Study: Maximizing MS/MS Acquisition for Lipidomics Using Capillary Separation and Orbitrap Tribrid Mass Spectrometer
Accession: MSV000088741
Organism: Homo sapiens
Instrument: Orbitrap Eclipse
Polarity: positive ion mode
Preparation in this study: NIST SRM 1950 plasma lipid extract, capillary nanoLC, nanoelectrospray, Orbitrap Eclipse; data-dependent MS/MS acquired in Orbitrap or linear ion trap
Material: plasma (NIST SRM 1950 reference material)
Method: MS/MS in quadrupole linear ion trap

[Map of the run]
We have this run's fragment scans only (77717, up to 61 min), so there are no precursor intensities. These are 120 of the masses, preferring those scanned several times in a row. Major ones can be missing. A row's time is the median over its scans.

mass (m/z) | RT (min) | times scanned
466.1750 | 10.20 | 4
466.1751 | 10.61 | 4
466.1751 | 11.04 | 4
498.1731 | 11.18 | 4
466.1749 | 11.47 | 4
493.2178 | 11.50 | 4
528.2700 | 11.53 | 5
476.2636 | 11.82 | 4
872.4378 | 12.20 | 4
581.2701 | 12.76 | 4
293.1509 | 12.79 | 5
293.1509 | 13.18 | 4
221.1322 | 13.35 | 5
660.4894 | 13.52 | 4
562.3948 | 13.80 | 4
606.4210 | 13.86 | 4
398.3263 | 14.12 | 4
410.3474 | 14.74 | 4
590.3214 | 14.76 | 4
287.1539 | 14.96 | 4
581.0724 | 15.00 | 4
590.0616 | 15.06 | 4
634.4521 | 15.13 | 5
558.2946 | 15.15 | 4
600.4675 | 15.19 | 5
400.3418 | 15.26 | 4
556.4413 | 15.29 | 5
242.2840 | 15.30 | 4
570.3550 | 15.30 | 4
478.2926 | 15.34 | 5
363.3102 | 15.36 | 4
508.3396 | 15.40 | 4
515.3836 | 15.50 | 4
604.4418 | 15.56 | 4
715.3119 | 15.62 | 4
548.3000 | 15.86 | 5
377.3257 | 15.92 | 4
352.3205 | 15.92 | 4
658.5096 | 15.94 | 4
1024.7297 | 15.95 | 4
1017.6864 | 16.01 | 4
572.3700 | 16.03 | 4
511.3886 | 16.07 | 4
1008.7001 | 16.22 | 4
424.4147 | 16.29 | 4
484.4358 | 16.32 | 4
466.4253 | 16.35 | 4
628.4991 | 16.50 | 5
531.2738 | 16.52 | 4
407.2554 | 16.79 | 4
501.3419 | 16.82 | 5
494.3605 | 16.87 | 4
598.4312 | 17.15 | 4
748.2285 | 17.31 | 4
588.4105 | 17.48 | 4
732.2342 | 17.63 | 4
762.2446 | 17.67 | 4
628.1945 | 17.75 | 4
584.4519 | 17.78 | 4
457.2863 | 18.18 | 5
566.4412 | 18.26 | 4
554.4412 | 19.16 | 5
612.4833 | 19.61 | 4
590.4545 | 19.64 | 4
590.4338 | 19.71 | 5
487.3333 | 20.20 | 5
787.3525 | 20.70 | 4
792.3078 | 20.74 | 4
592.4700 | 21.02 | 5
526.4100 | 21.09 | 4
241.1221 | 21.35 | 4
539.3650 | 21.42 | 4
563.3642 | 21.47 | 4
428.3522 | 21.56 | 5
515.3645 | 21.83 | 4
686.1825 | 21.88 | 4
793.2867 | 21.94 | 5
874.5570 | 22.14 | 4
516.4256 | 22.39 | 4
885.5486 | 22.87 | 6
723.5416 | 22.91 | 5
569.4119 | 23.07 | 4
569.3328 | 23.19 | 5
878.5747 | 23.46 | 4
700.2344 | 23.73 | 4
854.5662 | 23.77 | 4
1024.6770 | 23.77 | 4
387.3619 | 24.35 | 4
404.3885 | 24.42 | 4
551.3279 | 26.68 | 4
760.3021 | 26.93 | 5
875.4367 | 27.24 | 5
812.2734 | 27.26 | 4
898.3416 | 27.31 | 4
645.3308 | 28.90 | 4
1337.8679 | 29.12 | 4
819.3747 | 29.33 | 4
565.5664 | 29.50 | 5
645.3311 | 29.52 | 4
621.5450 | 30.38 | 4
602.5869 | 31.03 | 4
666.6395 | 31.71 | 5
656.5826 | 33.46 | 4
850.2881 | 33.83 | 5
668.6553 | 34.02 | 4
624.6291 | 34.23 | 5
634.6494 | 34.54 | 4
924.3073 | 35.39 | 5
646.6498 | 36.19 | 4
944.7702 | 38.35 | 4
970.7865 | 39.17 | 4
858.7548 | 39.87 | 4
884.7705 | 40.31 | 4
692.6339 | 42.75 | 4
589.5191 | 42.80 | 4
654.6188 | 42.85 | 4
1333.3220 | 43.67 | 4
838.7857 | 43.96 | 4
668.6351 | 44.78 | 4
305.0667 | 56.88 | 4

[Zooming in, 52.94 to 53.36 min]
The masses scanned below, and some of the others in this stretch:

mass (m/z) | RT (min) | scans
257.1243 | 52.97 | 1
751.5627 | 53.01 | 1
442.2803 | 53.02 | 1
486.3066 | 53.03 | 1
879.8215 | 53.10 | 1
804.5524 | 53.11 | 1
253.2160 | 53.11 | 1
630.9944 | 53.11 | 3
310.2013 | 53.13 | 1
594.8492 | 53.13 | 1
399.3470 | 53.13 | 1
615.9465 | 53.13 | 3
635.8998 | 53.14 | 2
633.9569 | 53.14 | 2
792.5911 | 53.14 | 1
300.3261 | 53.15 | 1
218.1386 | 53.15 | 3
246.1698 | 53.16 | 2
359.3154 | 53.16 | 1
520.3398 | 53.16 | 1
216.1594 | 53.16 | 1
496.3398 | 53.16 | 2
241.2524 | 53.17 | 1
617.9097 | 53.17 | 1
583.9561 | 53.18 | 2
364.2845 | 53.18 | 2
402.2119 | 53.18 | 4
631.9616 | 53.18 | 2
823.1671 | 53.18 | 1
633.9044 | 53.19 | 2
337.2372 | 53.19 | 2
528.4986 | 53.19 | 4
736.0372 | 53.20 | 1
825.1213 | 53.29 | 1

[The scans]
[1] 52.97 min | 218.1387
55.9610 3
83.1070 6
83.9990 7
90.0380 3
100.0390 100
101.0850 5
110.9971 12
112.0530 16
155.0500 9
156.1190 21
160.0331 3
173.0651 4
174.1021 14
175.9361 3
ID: Ion formula C10H20NO4+; adduct and structure open.
Peak formulas, by exact mass: 100.0390 C4H6NO2+ loss of C6H14O2

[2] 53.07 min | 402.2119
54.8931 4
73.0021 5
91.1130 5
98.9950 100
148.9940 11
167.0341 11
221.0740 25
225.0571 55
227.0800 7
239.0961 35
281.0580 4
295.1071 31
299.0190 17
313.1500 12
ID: Reads as siloxane background ion. A better scan would help confirm this.

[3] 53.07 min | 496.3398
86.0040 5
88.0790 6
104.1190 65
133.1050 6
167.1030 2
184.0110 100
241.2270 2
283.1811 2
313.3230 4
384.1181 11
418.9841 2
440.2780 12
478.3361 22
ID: Tentative composition C24H51NO7P+. A better scan would help confirm this. Much of the strong signal is not assigned to this ion.

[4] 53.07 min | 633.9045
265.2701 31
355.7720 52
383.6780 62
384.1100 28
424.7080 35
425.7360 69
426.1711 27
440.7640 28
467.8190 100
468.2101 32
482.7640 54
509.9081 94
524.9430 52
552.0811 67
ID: Reads as inorganic or metal-containing ion.

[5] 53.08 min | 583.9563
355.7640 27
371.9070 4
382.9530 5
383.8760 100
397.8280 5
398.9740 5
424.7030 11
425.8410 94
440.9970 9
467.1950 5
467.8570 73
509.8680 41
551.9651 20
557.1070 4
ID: Reads as inorganic or metal-containing ion.

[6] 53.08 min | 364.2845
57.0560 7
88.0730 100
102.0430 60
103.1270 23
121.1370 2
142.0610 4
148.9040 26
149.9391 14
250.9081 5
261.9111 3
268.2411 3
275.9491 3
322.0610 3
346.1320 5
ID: Tentative composition C22H38NO3+. Much of the strong signal is not assigned to this ion.

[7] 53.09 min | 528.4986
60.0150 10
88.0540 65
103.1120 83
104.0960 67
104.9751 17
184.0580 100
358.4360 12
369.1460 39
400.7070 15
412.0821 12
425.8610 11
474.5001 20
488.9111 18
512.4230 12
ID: Tentative composition C32H66NO4+. Much of the strong signal is not assigned to this ion.

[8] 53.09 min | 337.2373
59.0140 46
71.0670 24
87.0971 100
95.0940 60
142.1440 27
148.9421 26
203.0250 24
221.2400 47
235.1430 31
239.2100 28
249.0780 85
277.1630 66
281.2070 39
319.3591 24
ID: Tentative composition C20H33O4+. Much of the strong signal is not assigned to this ion.

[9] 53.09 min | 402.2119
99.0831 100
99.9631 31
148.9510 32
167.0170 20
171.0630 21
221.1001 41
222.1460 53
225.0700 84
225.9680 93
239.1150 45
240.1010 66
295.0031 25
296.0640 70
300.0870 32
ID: Reads as siloxane background ion. A better scan would help confirm this.

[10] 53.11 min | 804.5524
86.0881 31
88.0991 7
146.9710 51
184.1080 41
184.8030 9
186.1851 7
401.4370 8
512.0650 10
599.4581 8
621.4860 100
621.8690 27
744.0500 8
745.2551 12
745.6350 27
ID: Tentative composition C44H80NNaO8P+. Likely class: Glycerophospholipids.
Peak formulas, by exact mass: 146.9710 C3H2NO4P+•; 186.1851 C11H24NO+; 599.4581 C38H64O3P+; 621.4860 C41H65O4+

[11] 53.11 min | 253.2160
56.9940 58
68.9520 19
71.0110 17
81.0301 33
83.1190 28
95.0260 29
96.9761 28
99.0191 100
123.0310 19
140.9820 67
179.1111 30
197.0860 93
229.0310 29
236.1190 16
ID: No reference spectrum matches. Formula: undetermined.

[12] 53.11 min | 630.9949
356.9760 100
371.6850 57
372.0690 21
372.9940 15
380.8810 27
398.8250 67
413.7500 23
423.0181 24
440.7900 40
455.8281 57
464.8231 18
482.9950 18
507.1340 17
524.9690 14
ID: Reads as inorganic or metal-containing ion.

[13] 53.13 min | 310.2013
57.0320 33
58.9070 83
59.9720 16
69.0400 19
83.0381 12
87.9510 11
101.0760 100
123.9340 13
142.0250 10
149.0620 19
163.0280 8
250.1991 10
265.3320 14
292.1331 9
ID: Tentative composition C17H28NO4+. Much of the strong signal is not assigned to this ion.

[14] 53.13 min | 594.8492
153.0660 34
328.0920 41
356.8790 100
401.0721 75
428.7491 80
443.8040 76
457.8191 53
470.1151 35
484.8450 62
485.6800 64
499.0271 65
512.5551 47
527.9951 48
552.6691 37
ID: Reads as inorganic or metal-containing ion.

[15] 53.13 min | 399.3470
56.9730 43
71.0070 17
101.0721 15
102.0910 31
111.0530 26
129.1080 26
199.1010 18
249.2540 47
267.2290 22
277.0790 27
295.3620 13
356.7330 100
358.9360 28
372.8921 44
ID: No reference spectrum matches. Formula: undetermined.

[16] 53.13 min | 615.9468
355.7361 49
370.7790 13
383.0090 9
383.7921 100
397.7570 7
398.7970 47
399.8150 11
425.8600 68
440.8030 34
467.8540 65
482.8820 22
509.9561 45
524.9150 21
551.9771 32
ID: Reads as inorganic or metal-containing ion.

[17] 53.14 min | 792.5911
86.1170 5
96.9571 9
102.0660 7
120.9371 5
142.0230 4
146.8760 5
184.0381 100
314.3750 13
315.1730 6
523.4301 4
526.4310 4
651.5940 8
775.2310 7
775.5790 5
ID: Tentative composition C46H83NO7P+. Likely class: Glycerophospholipids.
Peak formulas, by exact mass: 184.0381 C11H6NO2+; 315.1730 C23H23O+

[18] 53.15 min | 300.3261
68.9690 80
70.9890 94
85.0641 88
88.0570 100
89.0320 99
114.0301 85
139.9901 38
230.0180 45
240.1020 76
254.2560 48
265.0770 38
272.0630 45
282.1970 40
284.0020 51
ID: Tentative composition C19H42NO+. Much of the strong signal is not assigned to this ion.

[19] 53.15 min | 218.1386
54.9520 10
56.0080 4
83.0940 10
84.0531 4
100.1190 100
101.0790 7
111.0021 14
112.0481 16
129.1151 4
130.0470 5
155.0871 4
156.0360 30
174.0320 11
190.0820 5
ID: Tentative composition C10H20NO4+. Much of the strong signal is not assigned to this ion.

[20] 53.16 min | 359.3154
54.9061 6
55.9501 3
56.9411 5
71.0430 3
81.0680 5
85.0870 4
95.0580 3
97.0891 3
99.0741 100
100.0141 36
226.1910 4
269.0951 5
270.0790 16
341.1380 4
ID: Tentative composition C21H43O4+. A better scan would help confirm this. Much of the strong signal is not assigned to this ion.

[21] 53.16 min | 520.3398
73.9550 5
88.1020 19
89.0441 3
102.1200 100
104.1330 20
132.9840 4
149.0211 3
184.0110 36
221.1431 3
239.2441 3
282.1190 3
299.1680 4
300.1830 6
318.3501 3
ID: Tentative composition C26H51NO7P+. A better scan would help confirm this. Much of the strong signal is not assigned to this ion.

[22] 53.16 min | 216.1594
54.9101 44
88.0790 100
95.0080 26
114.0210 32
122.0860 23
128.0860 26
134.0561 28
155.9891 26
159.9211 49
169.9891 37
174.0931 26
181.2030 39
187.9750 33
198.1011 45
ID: Ion C11H22NO3+, likely [M+H]+ of C11H21NO3; structure open. Much of the strong signal is not assigned to this ion.

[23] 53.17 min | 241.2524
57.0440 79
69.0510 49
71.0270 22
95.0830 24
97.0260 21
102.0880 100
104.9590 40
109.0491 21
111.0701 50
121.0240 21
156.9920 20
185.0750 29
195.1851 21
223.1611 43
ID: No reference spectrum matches. Formula: undetermined.

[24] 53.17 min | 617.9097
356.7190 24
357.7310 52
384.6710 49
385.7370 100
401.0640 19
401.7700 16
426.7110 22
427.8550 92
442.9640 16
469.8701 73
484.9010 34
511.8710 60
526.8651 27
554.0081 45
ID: Reads as inorganic or metal-containing ion.

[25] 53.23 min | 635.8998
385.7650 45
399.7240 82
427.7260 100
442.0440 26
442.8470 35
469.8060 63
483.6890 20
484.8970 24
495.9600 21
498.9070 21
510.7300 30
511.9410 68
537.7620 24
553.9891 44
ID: Reads as inorganic or metal-containing ion.

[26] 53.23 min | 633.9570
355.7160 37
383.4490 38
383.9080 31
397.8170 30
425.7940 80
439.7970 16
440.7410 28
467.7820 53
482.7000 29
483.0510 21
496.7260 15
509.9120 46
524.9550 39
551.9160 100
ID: Reads as inorganic or metal-containing ion.

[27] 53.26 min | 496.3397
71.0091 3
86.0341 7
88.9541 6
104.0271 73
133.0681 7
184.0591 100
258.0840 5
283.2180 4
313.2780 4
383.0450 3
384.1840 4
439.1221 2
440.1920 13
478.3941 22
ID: Tentative composition C24H51NO7P+. A better scan would help confirm this.

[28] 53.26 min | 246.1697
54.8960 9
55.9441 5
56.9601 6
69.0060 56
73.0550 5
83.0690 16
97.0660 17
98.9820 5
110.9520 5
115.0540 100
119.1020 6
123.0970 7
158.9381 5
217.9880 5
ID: Tentative composition C12H24NO4+.
Peak formulas, by exact mass: 115.0540 C9H7+

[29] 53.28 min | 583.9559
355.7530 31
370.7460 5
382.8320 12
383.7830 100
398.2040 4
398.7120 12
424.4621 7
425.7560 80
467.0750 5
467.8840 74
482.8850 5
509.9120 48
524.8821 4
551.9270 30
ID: Reads as inorganic or metal-containing ion.

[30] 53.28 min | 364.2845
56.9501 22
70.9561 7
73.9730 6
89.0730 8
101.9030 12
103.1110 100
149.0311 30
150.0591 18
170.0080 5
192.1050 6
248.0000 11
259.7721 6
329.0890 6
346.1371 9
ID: Ion formula C22H38NO3+; adduct and structure open.
Peak formulas, by exact mass: 103.1110 C6H15O+

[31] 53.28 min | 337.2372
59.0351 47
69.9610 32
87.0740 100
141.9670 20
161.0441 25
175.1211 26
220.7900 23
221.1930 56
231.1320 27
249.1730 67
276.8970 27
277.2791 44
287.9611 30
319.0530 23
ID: Tentative composition C20H33O4+. Much of the strong signal is not assigned to this ion.

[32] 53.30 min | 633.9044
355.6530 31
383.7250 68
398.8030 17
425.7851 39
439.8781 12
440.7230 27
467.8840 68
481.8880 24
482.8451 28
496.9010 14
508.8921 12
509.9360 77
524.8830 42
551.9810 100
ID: Reads as inorganic or metal-containing ion.

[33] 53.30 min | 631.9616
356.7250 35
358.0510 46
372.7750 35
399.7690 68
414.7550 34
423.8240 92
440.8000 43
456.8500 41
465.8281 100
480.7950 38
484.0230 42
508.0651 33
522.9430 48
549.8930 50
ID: Reads as inorganic or metal-containing ion.

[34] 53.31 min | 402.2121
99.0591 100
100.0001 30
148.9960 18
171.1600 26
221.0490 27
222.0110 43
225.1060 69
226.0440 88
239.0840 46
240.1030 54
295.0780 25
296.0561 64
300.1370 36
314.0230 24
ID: Reads as siloxane background ion. A better scan would help confirm this.

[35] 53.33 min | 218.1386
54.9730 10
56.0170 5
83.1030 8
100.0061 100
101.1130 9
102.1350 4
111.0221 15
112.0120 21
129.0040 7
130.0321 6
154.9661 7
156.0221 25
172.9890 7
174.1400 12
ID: Tentative composition C10H20NO4+. Much of the strong signal is not assigned to this ion.

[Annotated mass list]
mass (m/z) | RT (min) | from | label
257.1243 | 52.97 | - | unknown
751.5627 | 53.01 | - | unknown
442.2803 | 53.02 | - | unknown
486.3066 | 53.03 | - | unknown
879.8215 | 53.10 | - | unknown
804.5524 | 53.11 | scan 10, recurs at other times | tentatively C44H80NNaO8P+ (perhaps background, or a peak's tail)
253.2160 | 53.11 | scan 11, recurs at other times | unknown (perhaps background, or a peak's tail)
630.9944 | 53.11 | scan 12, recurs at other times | probably an inorganic or metal-containing ion (perhaps background, or a peak's tail)
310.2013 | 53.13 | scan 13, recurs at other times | tentatively C17H28NO4+ (the spectrum may be mixed) (perhaps background, or a peak's tail)
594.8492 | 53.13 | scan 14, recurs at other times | probably an inorganic or metal-containing ion (perhaps background, or a peak's tail)
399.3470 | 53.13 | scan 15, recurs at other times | unknown (perhaps background, or a peak's tail)
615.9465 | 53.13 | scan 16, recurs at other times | probably an inorganic or metal-containing ion (perhaps background, or a peak's tail)
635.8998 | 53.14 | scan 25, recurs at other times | probably an inorganic or metal-containing ion (perhaps background, or a peak's tail)
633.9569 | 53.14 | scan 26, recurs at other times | probably an inorganic or metal-containing ion (perhaps background, or a peak's tail)
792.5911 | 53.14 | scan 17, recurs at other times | tentatively C46H83NO7P+ (perhaps background, or a peak's tail)
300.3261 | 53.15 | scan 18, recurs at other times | tentatively C19H42NO+ (the spectrum may be mixed) (perhaps background, or a peak's tail)
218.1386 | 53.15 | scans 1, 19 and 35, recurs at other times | C10H20NO4+ (perhaps background, or a peak's tail)
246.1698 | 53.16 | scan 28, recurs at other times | tentatively C12H24NO4+ (perhaps background, or a peak's tail)
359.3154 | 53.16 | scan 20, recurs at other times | tentatively C21H43O4+ (the spectrum may be mixed) (perhaps background, or a peak's tail)
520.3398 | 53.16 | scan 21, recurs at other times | tentatively C26H51NO7P+ (the spectrum may be mixed) (perhaps background, or a peak's tail)
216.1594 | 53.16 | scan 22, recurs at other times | probably C11H21NO3 [M+H]+ (the spectrum may be mixed) (perhaps background, or a peak's tail)
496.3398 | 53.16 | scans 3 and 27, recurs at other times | tentatively C24H51NO7P+ (the spectrum may be mixed) (perhaps background, or a peak's tail)
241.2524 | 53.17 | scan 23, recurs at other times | unknown (perhaps background, or a peak's tail)
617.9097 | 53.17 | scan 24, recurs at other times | probably an inorganic or metal-containing ion (perhaps background, or a peak's tail)
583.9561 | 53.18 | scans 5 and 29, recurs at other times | probably an inorganic or metal-containing ion (perhaps background, or a peak's tail)
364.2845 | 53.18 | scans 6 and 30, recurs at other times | tentatively C22H38NO3+ (the spectrum may be mixed) (perhaps background, or a peak's tail)
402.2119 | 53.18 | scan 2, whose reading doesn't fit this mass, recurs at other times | unknown (perhaps background, or a peak's tail)
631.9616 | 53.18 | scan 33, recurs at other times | probably an inorganic or metal-containing ion (perhaps background, or a peak's tail)
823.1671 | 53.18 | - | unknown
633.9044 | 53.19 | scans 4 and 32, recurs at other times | probably an inorganic or metal-containing ion (perhaps background, or a peak's tail)
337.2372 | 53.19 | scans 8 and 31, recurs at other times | tentatively C20H33O4+ (the spectrum may be mixed) (perhaps background, or a peak's tail)
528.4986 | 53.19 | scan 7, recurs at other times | tentatively C32H66NO4+ (the spectrum may be mixed) (perhaps background, or a peak's tail)
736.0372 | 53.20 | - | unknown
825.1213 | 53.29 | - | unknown